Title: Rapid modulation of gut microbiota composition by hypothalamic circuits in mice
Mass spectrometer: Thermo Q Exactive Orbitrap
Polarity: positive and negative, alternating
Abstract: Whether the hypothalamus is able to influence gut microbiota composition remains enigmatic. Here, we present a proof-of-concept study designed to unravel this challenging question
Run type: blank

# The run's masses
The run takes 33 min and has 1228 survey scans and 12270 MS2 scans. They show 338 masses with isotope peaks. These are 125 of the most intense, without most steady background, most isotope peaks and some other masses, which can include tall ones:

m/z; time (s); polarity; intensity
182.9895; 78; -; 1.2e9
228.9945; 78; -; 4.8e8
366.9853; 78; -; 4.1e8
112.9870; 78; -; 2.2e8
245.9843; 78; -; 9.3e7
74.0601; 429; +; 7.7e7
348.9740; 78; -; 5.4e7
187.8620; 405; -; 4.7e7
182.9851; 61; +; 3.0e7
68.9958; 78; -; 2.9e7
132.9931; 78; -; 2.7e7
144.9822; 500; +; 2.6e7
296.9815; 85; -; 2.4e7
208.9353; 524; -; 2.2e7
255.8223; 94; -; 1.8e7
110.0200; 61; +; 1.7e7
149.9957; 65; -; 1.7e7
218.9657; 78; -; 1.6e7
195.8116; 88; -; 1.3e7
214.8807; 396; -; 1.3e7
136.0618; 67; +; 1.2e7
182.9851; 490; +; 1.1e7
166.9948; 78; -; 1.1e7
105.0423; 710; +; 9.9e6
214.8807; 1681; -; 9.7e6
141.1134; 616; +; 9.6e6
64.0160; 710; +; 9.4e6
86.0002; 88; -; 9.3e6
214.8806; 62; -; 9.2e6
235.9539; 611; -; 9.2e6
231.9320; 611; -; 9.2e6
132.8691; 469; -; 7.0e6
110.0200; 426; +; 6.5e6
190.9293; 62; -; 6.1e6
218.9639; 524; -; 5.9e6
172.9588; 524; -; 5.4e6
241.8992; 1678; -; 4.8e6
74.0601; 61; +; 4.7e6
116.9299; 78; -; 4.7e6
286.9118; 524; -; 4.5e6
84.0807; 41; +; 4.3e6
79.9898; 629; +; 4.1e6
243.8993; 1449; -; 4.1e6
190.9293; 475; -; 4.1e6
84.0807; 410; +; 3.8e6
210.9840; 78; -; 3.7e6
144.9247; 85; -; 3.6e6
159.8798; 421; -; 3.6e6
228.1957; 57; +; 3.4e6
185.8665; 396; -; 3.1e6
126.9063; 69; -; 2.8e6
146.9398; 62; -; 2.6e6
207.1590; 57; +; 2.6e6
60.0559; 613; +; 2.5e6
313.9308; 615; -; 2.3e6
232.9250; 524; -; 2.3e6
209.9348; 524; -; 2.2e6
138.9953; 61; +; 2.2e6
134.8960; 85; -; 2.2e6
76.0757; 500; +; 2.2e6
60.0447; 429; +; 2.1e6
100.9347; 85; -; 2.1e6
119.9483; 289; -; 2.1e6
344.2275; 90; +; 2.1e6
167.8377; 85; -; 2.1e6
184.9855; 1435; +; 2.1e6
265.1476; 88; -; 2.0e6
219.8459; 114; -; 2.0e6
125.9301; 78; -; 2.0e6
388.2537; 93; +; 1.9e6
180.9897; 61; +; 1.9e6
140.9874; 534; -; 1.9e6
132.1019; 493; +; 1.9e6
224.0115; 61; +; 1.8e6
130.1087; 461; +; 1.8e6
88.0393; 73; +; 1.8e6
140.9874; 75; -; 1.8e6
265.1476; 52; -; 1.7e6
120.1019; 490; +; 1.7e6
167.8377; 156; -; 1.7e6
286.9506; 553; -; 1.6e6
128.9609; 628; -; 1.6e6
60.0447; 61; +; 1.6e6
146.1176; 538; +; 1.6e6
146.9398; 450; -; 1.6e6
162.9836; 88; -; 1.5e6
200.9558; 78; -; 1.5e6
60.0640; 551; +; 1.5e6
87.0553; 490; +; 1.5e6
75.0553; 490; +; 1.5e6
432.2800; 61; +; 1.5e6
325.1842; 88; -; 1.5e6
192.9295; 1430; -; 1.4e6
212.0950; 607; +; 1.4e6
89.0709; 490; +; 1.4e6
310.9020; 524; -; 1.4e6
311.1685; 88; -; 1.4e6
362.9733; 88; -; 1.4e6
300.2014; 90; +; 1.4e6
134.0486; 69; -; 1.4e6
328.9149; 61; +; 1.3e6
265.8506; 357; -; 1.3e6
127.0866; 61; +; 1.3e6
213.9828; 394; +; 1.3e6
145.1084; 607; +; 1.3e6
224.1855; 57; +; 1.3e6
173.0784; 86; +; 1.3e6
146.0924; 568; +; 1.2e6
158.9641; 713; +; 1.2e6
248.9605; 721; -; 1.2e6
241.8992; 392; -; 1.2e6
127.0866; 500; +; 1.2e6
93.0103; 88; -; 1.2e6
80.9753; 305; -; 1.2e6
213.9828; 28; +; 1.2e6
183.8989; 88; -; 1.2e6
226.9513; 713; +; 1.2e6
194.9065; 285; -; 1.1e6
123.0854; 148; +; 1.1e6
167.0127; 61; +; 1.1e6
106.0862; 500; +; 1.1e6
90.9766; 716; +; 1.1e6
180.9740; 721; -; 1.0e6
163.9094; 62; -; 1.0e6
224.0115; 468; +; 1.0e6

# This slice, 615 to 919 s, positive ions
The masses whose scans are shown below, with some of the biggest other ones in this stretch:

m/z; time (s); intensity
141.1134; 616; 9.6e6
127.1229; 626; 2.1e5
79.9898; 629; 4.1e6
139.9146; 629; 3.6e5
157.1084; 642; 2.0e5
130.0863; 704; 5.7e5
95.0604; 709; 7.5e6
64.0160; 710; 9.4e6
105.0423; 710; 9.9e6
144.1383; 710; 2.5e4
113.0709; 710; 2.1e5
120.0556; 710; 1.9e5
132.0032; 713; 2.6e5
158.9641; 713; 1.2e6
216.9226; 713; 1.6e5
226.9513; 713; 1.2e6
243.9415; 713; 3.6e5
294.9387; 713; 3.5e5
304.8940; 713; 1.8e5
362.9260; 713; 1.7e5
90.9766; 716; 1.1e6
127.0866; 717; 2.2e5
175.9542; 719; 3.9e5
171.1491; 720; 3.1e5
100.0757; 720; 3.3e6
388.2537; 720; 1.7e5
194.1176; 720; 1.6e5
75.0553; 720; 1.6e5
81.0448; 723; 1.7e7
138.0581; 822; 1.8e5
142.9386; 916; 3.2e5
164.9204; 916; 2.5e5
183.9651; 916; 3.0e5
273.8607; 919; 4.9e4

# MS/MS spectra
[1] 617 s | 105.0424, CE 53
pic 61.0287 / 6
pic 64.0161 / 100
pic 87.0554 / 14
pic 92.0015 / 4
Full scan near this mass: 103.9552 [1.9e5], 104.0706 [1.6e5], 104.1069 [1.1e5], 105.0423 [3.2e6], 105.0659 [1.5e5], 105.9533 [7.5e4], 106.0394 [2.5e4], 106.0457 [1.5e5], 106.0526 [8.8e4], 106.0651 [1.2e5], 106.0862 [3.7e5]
Ion formula C4H6N2Na+; adduct and structure open. Another ion of the same compound would help confirm this. Confidence 0.98.
Assigned peaks:
64.0161 C2H3NNa+ (loss of C2H3N)

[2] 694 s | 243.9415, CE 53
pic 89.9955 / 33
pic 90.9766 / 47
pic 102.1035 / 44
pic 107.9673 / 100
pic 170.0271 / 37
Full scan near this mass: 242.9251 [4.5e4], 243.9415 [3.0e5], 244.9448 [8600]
Probably not a sample metabolite as such: salt cluster ion, C2H2NO7Na4+. A better scan would help confirm this. Confidence 0.94.

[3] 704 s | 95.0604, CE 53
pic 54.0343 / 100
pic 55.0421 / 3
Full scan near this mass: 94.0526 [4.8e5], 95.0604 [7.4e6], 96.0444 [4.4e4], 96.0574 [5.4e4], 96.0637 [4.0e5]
Ion formula C5H7N2+; adduct and structure open. Confidence 1.00.
Assigned peaks:
54.0343 C3H4N+ (loss of C2H3N)

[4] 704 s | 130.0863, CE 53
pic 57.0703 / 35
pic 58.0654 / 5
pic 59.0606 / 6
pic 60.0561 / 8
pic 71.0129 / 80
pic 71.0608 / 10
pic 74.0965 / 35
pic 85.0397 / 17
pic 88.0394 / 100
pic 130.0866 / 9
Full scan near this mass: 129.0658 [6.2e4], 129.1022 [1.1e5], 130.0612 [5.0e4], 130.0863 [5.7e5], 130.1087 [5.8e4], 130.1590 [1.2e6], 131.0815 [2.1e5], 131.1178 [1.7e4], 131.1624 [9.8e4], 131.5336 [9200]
C6H12NO2+; most likely C6H11NO2 as [M+H]+. No structure assigned. Confidence 0.93.
Assigned peaks:
57.0703 C4H9+ (loss of C2H3NO2)
58.0654 C3H8N+ (loss of C3H4O2)
71.0129 C3H3O2+ (loss of C3H9N)
74.0965 C4H12N+ (loss of C2O2)
88.0394 C3H6NO2+ (loss of C3H6)
130.0866 precursor
Candidates for C6H11NO2 [M+H]+, with the chance of each:
0.09 CC(C)NC(=O)C=CO (in silico)
0.03 3-propoxyprop-2-enamide, CCCOC=CC(N)=O
0.03 3-hydroxy-N-propylprop-2-enamide, CCCNC(=O)C=CO
0.85 other

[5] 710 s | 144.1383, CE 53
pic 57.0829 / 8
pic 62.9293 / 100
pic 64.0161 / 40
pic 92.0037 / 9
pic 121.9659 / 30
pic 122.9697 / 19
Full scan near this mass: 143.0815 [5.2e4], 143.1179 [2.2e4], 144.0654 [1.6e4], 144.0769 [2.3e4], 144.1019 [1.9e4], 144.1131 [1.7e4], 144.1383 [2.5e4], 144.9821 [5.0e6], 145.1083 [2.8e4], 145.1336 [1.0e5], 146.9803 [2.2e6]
Tentative composition C8H18NO+. Some main peaks are unassigned, so the spectrum may be mixed. The spectrum may be mixed.

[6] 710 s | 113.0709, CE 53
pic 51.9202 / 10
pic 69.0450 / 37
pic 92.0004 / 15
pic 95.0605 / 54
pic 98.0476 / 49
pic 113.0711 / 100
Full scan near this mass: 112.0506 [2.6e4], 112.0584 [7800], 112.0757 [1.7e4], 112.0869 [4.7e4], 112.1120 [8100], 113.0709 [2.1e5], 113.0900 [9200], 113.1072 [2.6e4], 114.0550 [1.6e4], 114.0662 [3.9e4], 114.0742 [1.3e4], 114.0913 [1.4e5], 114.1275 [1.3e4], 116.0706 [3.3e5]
Ion formula C5H9N2O+; adduct and structure open. Confidence 0.99.
Assigned peaks:
69.0450 C3H5N2+ (loss of C2H4O)
95.0605 C5H7N2+ (loss of H2O)
113.0711 precursor

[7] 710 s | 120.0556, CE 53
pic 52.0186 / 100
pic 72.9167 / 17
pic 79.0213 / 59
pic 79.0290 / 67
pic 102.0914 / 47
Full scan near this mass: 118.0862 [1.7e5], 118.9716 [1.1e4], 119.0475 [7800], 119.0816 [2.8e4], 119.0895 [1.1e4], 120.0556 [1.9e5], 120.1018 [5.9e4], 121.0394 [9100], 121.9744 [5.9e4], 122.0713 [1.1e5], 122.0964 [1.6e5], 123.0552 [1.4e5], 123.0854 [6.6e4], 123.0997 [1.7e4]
Ion formula C6H6N3+; adduct and structure open. Confidence 0.98.
Assigned peaks:
52.0186 C3H2N+ (loss of C3H4N2)
79.0290 C4H3N2+ (loss of C2H3N)

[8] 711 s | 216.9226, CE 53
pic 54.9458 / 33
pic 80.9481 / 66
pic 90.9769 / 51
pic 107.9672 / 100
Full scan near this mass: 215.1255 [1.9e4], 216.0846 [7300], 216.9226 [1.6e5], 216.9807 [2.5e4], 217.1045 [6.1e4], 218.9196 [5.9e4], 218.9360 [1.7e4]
Likely inorganic or metal-containing ion. Confidence 0.80.

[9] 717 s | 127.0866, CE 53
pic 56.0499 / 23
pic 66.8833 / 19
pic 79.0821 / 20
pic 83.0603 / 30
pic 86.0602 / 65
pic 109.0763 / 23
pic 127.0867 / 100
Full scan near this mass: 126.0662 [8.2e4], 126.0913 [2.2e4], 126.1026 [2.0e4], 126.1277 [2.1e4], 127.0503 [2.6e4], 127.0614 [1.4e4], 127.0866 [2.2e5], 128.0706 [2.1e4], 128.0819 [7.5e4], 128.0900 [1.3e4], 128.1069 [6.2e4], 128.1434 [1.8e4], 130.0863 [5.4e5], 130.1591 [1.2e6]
Ion formula C6H11N2O+; adduct and structure open. Confidence 1.00.
Assigned peaks:
56.0499 C3H6N+ (loss of C3H5NO)
83.0603 C4H7N2+ (loss of C2H4O)
86.0602 C4H8NO+ (loss of C2H3N)
109.0763 C6H9N2+ (loss of H2O)
127.0867 precursor

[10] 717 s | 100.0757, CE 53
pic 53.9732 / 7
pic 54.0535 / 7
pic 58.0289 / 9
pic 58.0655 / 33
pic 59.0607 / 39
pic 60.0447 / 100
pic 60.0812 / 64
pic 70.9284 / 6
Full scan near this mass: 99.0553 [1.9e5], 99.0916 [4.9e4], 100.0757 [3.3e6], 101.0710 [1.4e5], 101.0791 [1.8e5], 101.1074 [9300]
Ion formula C5H10NO+; adduct and structure open. Confidence 1.00.
Assigned peaks:
58.0289 C2H4NO+ (loss of C3H6)
58.0655 C3H8N+ (loss of C2H2O)
60.0447 C2H6NO+ (loss of C3H4)

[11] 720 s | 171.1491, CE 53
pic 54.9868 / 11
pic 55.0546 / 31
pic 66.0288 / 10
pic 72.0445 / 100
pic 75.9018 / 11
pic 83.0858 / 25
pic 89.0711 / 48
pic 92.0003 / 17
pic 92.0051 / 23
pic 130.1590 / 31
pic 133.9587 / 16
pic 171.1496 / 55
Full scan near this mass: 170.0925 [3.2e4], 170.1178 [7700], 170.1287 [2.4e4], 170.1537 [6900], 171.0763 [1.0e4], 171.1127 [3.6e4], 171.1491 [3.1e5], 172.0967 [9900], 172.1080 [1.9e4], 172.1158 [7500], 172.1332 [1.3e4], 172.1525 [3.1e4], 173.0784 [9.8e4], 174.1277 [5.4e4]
C9H19N2O+; most likely C9H18N2O as [M+H]+. No structure assigned. Confidence 0.94.
Assigned peaks:
55.0546 C4H7+
72.0445 C3H6NO+ (loss of C6H13N)
83.0858 C6H11+ (loss of C3H8N2O)
89.0711 C3H9N2O+ (loss of C6H10)
171.1496 precursor
Candidates for C9H18N2O [M+H]+, with the chance of each:
0.25 3-Cyclohexyl-1,1-dimethylurea, CN(C)C(=O)NC1CCCCC1
0.75 other

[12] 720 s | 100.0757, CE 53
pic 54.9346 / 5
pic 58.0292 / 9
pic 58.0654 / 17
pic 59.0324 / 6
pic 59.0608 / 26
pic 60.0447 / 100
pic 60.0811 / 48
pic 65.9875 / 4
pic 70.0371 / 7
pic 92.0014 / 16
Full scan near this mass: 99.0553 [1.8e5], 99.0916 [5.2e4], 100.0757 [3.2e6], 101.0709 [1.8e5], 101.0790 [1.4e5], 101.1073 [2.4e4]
Ion formula C5H10NO+; adduct and structure open. Confidence 1.00.
Assigned peaks:
58.0292 C2H4NO+ (loss of C3H6)
58.0654 C3H8N+ (loss of C2H2O)
60.0447 C2H6NO+ (loss of C3H4)

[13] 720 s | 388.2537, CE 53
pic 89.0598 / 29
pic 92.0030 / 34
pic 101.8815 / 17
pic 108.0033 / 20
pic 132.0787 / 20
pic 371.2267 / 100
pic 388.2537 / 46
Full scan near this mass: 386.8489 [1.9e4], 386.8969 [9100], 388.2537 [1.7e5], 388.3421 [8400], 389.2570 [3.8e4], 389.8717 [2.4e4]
Tentative composition C16H38NO9+.

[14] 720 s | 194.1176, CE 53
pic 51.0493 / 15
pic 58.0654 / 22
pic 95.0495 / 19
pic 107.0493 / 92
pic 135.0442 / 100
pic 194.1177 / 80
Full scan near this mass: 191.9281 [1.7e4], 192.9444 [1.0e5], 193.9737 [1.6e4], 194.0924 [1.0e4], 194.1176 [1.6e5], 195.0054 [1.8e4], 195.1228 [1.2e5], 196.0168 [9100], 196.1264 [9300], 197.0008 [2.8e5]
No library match. No confident formula. Precursor loses C3H9N to 135.0442.

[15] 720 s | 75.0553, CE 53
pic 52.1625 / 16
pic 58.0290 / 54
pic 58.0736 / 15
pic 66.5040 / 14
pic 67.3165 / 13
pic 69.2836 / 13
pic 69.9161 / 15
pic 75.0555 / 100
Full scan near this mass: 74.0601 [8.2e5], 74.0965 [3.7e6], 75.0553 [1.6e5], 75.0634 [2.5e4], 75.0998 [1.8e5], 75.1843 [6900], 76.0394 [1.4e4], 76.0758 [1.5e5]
C2H7N2O+; most likely C2H6N2O as [M+H]+. No structure assigned. The spectrum may be mixed.

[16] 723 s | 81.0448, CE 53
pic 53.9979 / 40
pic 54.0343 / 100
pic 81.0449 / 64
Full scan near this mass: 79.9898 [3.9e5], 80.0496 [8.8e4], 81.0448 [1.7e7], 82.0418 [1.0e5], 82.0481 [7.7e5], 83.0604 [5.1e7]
C4H5N2+; most likely C4H4N2 as [M+H]+. No structure assigned. Confidence 0.90.
Assigned peaks:
54.0343 C3H4N+ (loss of HCN)
81.0449 precursor

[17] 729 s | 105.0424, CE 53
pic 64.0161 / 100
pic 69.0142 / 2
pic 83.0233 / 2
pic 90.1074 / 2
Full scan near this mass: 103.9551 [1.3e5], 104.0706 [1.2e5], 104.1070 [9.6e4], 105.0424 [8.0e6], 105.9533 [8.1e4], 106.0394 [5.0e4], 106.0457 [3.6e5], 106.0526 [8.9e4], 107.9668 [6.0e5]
Ion formula C4H6N2Na+; adduct and structure open. Another ion of the same compound would help confirm this. Confidence 0.94.
Assigned peaks:
64.0161 C2H3NNa+ (loss of C2H3N)

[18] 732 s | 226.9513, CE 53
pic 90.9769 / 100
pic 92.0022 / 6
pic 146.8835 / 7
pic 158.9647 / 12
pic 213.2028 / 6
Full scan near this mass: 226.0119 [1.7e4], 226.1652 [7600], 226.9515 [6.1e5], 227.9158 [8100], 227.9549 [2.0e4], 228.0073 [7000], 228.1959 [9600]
Likely salt cluster ion. Confidence 0.65.

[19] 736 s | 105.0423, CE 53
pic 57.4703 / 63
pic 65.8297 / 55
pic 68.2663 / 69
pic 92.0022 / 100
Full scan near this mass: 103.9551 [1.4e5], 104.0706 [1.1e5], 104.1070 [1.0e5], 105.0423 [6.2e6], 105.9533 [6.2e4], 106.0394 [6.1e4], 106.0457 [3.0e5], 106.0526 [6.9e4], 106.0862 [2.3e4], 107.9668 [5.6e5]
Ion formula C4H6N2Na+; adduct and structure open. Another ion of the same compound would help confirm this. Some main peaks are unassigned, so the spectrum may be mixed.

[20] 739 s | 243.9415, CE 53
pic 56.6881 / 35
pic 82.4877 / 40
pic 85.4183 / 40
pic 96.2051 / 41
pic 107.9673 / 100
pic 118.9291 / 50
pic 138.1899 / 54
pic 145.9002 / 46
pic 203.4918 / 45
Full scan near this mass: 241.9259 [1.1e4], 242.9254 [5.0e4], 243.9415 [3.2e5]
Probably not a sample metabolite as such: salt cluster ion, C2H2NO7Na4+. A better scan would help confirm this. Confidence 0.94.

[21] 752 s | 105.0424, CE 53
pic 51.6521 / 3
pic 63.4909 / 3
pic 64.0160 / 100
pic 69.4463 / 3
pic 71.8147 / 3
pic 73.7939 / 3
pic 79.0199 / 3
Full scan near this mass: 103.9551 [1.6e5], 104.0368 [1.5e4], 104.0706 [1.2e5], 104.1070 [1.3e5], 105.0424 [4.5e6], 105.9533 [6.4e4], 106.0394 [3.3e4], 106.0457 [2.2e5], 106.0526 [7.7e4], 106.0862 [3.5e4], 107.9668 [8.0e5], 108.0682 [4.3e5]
Ion formula C4H6N2Na+; adduct and structure open. Another ion of the same compound would help confirm this. Confidence 0.94.
Assigned peaks:
64.0160 C2H3NNa+ (loss of C2H3N)

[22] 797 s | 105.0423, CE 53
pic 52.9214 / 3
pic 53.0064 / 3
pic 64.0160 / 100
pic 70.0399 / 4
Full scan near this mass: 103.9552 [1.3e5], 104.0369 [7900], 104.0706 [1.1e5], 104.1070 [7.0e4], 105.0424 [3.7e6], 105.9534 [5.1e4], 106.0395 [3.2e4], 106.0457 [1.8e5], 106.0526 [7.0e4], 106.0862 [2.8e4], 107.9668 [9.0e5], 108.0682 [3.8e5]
Ion formula C4H6N2Na+; adduct and structure open. Another ion of the same compound would help confirm this. Confidence 0.98.
Assigned peaks:
64.0160 C2H3NNa+ (loss of C2H3N)

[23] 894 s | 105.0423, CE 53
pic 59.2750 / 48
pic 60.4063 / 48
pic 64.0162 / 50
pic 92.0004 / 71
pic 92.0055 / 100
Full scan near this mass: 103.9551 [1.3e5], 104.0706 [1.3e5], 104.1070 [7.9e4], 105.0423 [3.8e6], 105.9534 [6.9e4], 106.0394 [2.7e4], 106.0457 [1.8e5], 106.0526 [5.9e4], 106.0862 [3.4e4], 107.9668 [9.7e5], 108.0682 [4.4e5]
Ion formula C4H6N2Na+; adduct and structure open. Another ion of the same compound would help confirm this. Some main peaks are unassigned, so the spectrum may be mixed.

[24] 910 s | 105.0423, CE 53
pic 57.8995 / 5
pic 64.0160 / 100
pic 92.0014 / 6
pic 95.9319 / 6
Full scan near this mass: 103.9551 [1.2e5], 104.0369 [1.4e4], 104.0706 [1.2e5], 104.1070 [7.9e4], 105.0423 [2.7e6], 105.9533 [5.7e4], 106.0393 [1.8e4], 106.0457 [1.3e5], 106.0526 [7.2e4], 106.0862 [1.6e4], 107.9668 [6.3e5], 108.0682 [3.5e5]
Tentative composition C4H6N2Na+. Confidence 0.57.
Assigned peaks:
64.0160 C2H3NNa+ (loss of C2H3N)

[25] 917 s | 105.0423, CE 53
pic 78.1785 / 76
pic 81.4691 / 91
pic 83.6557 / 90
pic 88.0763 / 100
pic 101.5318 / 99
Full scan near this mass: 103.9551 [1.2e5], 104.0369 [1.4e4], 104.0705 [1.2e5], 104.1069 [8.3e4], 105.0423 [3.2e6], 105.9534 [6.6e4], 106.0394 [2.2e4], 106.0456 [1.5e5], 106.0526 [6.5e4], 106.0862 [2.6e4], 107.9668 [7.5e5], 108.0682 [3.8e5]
Ion formula C4H6N2Na+; adduct and structure open. Another ion of the same compound would help confirm this. Some main peaks are unassigned, so the spectrum may be mixed.

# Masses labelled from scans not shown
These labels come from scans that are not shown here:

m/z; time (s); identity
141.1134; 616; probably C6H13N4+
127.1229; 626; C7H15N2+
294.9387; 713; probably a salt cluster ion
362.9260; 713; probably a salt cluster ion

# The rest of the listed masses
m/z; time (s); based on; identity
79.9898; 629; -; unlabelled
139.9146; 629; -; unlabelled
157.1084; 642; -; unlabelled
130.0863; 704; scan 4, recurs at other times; probably C6H11NO2 [M+H]+ (perhaps background, or a peak's tail)
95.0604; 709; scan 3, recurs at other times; C5H7N2+ (perhaps background, or a peak's tail)
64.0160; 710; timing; probably an in-source fragment of the molecule that gives 105.0423 (C4H6N2Na+)
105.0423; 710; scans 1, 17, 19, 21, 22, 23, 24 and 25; probably C4H6N2Na+
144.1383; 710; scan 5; tentatively C8H18NO+ (the spectrum may be mixed)
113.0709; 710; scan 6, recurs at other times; C5H9N2O+ (perhaps background, or a peak's tail)
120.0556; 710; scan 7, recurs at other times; C6H6N3+ (perhaps background, or a peak's tail)
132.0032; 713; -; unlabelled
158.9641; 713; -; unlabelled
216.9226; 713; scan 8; probably an inorganic or metal-containing ion
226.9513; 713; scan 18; probably a salt cluster ion
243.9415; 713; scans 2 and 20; probably a salt cluster ion
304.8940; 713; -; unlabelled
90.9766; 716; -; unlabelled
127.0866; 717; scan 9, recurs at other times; C6H11N2O+ (perhaps background, or a peak's tail)
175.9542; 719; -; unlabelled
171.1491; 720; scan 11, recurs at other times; probably C9H18N2O [M+H]+ (perhaps background, or a peak's tail)
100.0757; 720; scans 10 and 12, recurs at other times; C5H10NO+ (perhaps background, or a peak's tail)
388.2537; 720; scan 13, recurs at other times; tentatively C16H38NO9+ (perhaps background, or a peak's tail)
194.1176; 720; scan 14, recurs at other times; unlabelled (perhaps background, or a peak's tail)
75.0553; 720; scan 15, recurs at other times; probably C2H6N2O [M+H]+ (the spectrum may be mixed) (perhaps background, or a peak's tail)
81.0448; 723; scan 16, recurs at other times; probably C4H4N2 [M+H]+ (perhaps background, or a peak's tail)
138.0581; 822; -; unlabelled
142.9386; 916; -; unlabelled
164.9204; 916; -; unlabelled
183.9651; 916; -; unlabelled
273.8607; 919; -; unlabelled